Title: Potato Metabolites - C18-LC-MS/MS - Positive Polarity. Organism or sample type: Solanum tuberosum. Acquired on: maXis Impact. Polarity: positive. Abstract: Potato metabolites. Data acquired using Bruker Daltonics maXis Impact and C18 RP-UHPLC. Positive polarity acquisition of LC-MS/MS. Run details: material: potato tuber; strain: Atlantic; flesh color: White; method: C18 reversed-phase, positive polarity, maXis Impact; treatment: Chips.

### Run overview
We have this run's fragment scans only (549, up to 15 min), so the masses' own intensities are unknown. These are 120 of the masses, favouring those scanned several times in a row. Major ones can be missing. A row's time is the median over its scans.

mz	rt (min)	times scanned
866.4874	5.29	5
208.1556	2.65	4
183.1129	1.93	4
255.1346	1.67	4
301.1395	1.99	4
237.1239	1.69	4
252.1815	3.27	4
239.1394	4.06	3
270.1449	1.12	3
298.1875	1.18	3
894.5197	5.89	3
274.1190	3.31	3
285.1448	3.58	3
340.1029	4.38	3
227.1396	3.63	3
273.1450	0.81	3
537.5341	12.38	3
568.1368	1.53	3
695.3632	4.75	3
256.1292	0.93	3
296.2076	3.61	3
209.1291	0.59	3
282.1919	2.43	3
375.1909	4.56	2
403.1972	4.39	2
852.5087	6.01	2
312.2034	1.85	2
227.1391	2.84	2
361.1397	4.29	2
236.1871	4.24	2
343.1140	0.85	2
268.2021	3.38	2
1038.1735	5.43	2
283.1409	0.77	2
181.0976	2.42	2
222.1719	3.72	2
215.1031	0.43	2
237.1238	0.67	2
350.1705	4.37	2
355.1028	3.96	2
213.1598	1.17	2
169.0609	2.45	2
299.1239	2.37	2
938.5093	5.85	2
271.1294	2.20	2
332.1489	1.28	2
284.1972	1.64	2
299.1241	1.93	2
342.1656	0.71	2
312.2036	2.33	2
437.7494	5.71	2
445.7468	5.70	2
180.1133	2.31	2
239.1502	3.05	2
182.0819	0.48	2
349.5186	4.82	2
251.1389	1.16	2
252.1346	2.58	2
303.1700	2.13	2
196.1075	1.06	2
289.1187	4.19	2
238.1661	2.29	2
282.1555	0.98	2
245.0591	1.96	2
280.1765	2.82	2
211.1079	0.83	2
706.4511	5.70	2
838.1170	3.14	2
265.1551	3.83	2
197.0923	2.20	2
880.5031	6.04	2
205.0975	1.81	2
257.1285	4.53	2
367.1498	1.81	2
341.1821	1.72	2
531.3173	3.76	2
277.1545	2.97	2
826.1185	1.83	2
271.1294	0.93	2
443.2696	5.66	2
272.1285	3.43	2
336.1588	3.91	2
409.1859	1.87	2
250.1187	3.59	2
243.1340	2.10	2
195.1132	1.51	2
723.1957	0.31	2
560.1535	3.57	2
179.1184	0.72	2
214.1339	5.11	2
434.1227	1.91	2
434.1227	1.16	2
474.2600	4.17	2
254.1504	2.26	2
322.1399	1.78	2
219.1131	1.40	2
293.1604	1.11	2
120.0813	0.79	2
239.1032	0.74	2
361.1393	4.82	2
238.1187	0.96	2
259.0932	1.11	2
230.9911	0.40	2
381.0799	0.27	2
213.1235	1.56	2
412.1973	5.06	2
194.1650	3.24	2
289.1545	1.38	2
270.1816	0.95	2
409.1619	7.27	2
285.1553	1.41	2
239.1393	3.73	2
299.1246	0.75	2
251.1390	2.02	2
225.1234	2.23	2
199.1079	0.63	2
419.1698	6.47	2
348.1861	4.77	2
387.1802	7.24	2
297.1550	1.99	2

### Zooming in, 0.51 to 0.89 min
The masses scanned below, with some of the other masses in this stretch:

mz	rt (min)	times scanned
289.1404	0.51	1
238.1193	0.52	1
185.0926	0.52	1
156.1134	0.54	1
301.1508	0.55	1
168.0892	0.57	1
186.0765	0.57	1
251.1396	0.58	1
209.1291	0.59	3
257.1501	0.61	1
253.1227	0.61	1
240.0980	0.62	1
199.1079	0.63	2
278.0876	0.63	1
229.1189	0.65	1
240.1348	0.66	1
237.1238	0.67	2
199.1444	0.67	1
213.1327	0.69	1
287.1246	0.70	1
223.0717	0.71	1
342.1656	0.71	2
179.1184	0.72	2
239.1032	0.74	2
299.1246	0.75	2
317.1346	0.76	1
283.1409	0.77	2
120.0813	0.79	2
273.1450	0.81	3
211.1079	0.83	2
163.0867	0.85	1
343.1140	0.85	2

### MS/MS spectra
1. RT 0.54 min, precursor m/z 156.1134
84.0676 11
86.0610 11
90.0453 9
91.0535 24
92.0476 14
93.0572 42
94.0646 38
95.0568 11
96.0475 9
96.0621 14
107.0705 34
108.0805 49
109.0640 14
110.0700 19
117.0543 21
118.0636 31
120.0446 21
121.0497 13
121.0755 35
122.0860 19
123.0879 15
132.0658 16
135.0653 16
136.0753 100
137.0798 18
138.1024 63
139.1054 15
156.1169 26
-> Ion formula probably C7H14N3O+. A better scan would help confirm this. Much of the strong signal is not assigned to this ion.

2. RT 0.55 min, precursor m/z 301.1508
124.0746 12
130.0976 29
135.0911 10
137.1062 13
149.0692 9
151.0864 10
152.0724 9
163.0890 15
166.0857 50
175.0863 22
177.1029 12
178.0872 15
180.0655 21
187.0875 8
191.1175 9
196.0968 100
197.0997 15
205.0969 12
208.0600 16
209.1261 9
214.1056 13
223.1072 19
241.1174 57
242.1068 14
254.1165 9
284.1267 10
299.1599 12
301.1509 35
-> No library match. Formula candidates: C12H21N4O5+ 0.87. Top candidate: [M+H]+ of C12H20N4O5. Small ions: 135.0911 C8H11N2+.

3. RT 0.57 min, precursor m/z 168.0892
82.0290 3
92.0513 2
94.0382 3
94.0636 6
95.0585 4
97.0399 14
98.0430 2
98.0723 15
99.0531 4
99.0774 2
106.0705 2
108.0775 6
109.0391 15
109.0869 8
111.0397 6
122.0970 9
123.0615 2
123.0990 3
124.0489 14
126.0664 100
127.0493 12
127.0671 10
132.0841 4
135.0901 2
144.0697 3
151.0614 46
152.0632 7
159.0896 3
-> Ion C6H10N5O+, likely [M+H]+ of C6H9N5O; structure open. Confidence 0.96.

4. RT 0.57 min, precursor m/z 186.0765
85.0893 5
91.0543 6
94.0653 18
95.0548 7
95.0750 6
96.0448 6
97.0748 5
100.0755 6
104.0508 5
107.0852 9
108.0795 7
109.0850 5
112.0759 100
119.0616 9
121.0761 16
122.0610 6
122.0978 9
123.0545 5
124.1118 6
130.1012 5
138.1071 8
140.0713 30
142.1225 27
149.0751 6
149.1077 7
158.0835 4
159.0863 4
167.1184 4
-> Ion C8H12NO4+, likely [M+H]+ of C8H11NO4; structure open. Confidence 0.84.

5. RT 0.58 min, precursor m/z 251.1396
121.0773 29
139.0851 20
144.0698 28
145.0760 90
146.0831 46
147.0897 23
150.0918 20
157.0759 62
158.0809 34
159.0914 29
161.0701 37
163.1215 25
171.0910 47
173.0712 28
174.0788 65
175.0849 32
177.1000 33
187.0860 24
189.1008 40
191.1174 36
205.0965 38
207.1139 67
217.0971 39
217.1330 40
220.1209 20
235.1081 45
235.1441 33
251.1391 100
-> The ion is C13H19N2O3+. Confidence 0.90.

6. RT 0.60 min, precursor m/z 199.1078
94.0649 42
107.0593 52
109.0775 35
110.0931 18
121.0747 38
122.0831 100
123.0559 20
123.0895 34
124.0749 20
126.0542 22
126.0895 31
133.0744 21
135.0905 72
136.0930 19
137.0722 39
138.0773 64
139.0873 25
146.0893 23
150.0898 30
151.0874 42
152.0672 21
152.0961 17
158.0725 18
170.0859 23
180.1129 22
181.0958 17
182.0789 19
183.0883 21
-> Ion C9H15N2O3+, likely [M+H]+ of C9H14N2O3; structure open. A better scan would help confirm this. Confidence 0.93.

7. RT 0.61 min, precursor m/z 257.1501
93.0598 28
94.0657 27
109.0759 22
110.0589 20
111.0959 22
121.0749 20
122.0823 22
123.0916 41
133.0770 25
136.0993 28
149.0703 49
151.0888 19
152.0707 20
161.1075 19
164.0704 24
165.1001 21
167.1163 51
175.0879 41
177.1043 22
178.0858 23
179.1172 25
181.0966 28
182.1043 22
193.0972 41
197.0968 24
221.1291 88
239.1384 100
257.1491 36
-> Ion formula probably C12H21N2O4+. Confidence 0.60.

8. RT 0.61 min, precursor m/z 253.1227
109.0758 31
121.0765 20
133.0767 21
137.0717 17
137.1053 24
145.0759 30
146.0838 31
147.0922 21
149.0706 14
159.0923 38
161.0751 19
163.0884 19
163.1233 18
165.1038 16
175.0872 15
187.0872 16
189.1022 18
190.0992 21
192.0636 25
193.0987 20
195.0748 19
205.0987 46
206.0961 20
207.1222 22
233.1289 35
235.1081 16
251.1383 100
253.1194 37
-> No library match. No formula scored well. Small ions: 109.0758 C6H9N2+.

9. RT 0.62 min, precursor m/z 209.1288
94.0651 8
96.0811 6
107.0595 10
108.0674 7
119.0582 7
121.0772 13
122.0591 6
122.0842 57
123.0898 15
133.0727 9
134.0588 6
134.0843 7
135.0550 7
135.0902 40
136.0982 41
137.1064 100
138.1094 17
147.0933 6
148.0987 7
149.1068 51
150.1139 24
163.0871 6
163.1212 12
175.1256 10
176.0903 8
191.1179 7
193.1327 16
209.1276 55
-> The ion is C11H17N2O2+. Confidence 0.98.

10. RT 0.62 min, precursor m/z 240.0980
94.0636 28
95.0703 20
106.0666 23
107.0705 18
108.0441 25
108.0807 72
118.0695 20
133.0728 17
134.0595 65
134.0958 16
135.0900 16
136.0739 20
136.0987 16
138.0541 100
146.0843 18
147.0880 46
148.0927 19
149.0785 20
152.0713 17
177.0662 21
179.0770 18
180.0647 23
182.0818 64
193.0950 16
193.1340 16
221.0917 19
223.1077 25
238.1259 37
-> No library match. Formula candidates: C10H14N3O4+ 0.51. Top candidate: [M+H]+ of C10H13N3O4. Small ions: 152.0713 C8H10NO2+, 134.0958 C9H12N+, 108.0807 C7H10N+, 107.0705 C4H11O3+.

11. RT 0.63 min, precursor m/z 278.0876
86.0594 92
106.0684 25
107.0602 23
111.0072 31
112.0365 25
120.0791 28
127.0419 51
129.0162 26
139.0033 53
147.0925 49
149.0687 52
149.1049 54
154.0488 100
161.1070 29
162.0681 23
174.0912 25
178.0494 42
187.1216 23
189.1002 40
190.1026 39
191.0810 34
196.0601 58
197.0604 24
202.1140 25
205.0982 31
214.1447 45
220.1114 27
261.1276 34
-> Ion formula probably C10H16NO8+. A better scan would help confirm this.

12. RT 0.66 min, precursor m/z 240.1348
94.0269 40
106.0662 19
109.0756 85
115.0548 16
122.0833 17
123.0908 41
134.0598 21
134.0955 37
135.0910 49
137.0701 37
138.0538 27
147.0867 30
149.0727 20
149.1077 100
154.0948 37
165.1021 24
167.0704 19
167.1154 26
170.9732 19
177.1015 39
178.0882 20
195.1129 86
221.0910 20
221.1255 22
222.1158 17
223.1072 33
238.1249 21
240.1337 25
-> Ion formula probably C11H18N3O3+. Confidence 0.63.

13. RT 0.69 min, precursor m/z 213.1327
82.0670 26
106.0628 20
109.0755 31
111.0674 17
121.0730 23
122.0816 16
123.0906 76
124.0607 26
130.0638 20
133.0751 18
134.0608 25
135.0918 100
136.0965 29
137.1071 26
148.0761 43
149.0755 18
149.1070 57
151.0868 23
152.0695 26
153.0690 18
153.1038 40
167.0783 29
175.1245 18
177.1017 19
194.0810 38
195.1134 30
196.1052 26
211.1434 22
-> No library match. No formula scored well. Neutral losses: NH3 to 196.1052. Small ions: 137.1071 C8H13N2+, 109.0755 C6H9N2+.

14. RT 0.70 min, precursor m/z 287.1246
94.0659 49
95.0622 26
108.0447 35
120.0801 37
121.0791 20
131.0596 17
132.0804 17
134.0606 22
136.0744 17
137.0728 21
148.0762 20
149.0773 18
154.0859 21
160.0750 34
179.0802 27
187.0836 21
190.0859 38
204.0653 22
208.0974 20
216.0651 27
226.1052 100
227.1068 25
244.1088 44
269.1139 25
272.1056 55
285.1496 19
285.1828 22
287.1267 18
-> Ion C12H19N2O6+, likely [M+H]+ of C12H18N2O6; structure open. A better scan would help confirm this. Confidence 0.77.

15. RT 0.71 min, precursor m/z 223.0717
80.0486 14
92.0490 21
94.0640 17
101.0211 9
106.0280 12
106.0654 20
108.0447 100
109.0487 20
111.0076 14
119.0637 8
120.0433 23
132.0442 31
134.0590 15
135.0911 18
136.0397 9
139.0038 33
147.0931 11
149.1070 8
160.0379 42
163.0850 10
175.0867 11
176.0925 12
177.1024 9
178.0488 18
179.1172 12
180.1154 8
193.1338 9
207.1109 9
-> Ion C10H11N2O4+, likely [M+H]+ of C10H10N2O4; structure open. Confidence 0.83.

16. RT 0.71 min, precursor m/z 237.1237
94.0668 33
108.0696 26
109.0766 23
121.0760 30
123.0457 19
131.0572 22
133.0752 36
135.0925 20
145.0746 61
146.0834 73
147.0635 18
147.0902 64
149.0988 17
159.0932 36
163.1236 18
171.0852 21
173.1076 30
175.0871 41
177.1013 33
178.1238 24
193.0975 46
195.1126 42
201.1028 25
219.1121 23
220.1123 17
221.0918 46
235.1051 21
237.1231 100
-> Ion C12H17N2O3+, likely [M+H]+ of C12H16N2O3; structure open. Confidence 0.82.

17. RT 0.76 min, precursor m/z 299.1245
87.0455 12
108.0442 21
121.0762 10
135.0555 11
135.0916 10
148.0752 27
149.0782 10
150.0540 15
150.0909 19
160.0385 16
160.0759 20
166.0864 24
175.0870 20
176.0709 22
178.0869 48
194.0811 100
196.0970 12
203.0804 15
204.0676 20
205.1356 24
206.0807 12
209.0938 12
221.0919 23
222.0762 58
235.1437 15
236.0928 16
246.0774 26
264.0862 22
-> Ion formula probably C13H19N2O6+. Confidence 0.81.

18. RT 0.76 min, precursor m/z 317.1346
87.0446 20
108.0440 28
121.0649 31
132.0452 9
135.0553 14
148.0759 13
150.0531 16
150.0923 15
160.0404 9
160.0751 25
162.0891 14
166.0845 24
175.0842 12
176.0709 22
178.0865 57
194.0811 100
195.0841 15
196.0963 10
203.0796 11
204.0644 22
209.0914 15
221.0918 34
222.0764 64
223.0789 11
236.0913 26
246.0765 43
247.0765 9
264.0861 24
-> Ion formula probably C13H21N2O7+. Confidence 0.61.

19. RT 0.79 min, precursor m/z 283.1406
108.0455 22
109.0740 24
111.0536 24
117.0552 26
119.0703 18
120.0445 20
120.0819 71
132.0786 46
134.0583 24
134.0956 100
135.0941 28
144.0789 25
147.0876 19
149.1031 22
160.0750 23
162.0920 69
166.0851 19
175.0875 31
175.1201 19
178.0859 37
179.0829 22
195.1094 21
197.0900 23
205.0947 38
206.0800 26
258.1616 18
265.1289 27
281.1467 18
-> Ion formula probably C12H19N4O4+. A better scan would help confirm this. Confidence 0.70.

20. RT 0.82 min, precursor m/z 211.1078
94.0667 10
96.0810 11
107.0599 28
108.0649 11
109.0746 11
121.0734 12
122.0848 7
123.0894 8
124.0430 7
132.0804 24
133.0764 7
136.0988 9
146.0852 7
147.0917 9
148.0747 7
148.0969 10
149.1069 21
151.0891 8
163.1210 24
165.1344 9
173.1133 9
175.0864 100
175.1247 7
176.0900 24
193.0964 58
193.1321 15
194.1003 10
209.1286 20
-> Ion C10H15N2O3+, likely [M+H]+ of C10H14N2O3; structure open. Confidence 0.82.

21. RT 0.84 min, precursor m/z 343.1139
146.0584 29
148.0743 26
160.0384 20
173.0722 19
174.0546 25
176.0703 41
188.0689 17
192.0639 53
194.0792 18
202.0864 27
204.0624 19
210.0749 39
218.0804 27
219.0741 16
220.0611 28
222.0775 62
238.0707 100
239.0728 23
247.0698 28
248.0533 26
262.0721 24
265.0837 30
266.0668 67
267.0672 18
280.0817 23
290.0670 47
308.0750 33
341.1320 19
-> The ion is C14H19N2O8+. Confidence 0.97.

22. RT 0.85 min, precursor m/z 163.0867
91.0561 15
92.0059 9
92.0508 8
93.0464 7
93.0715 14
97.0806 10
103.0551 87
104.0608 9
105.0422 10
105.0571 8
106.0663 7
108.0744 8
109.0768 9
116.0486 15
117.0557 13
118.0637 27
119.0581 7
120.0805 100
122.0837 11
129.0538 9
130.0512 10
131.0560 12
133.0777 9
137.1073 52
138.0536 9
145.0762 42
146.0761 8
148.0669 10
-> Ion C9H11N2O+, likely [M+H]+ of C9H10N2O; structure open. Confidence 0.98.
Structure candidates for C9H10N2O [M+H]+, most likely first:
Aminorex, NC1=NCC(c2ccccc2)O1 (0.46)
1,2,3,5-tetrahydro-2,3-benzodiazepin-4-one, O=C1Cc2ccccc2CNN1 (0.10)
none of these (0.44)

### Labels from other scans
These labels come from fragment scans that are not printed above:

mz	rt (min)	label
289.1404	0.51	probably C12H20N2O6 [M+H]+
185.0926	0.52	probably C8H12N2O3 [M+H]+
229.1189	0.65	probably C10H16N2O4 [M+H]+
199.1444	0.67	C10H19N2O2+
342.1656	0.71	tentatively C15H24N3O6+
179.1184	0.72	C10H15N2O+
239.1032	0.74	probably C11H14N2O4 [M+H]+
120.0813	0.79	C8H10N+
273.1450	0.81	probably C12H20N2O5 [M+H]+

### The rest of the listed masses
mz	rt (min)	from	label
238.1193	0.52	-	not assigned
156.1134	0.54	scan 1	tentatively C7H14N3O+ (the spectrum may be mixed)
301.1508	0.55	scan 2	not assigned
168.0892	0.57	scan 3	probably C6H9N5O [M+H]+
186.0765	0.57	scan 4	probably C8H11NO4 [M+H]+
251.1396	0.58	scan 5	C13H19N2O3+
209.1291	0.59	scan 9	C11H17N2O2+
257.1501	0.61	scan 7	tentatively C12H21N2O4+
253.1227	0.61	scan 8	not assigned
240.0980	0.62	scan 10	not assigned
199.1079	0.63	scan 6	probably C9H14N2O3 [M+H]+
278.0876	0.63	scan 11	tentatively C10H16NO8+
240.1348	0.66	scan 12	tentatively C11H18N3O3+
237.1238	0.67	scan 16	probably C12H16N2O3 [M+H]+
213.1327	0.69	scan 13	not assigned
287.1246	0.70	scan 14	probably C12H18N2O6 [M+H]+
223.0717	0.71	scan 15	probably C10H10N2O4 [M+H]+
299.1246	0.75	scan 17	tentatively C13H19N2O6+
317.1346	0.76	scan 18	tentatively C13H21N2O7+
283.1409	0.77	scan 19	tentatively C12H19N4O4+
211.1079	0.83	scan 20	probably C10H14N2O3 [M+H]+
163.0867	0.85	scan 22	probably C9H10N2O [M+H]+
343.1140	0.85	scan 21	C14H19N2O8+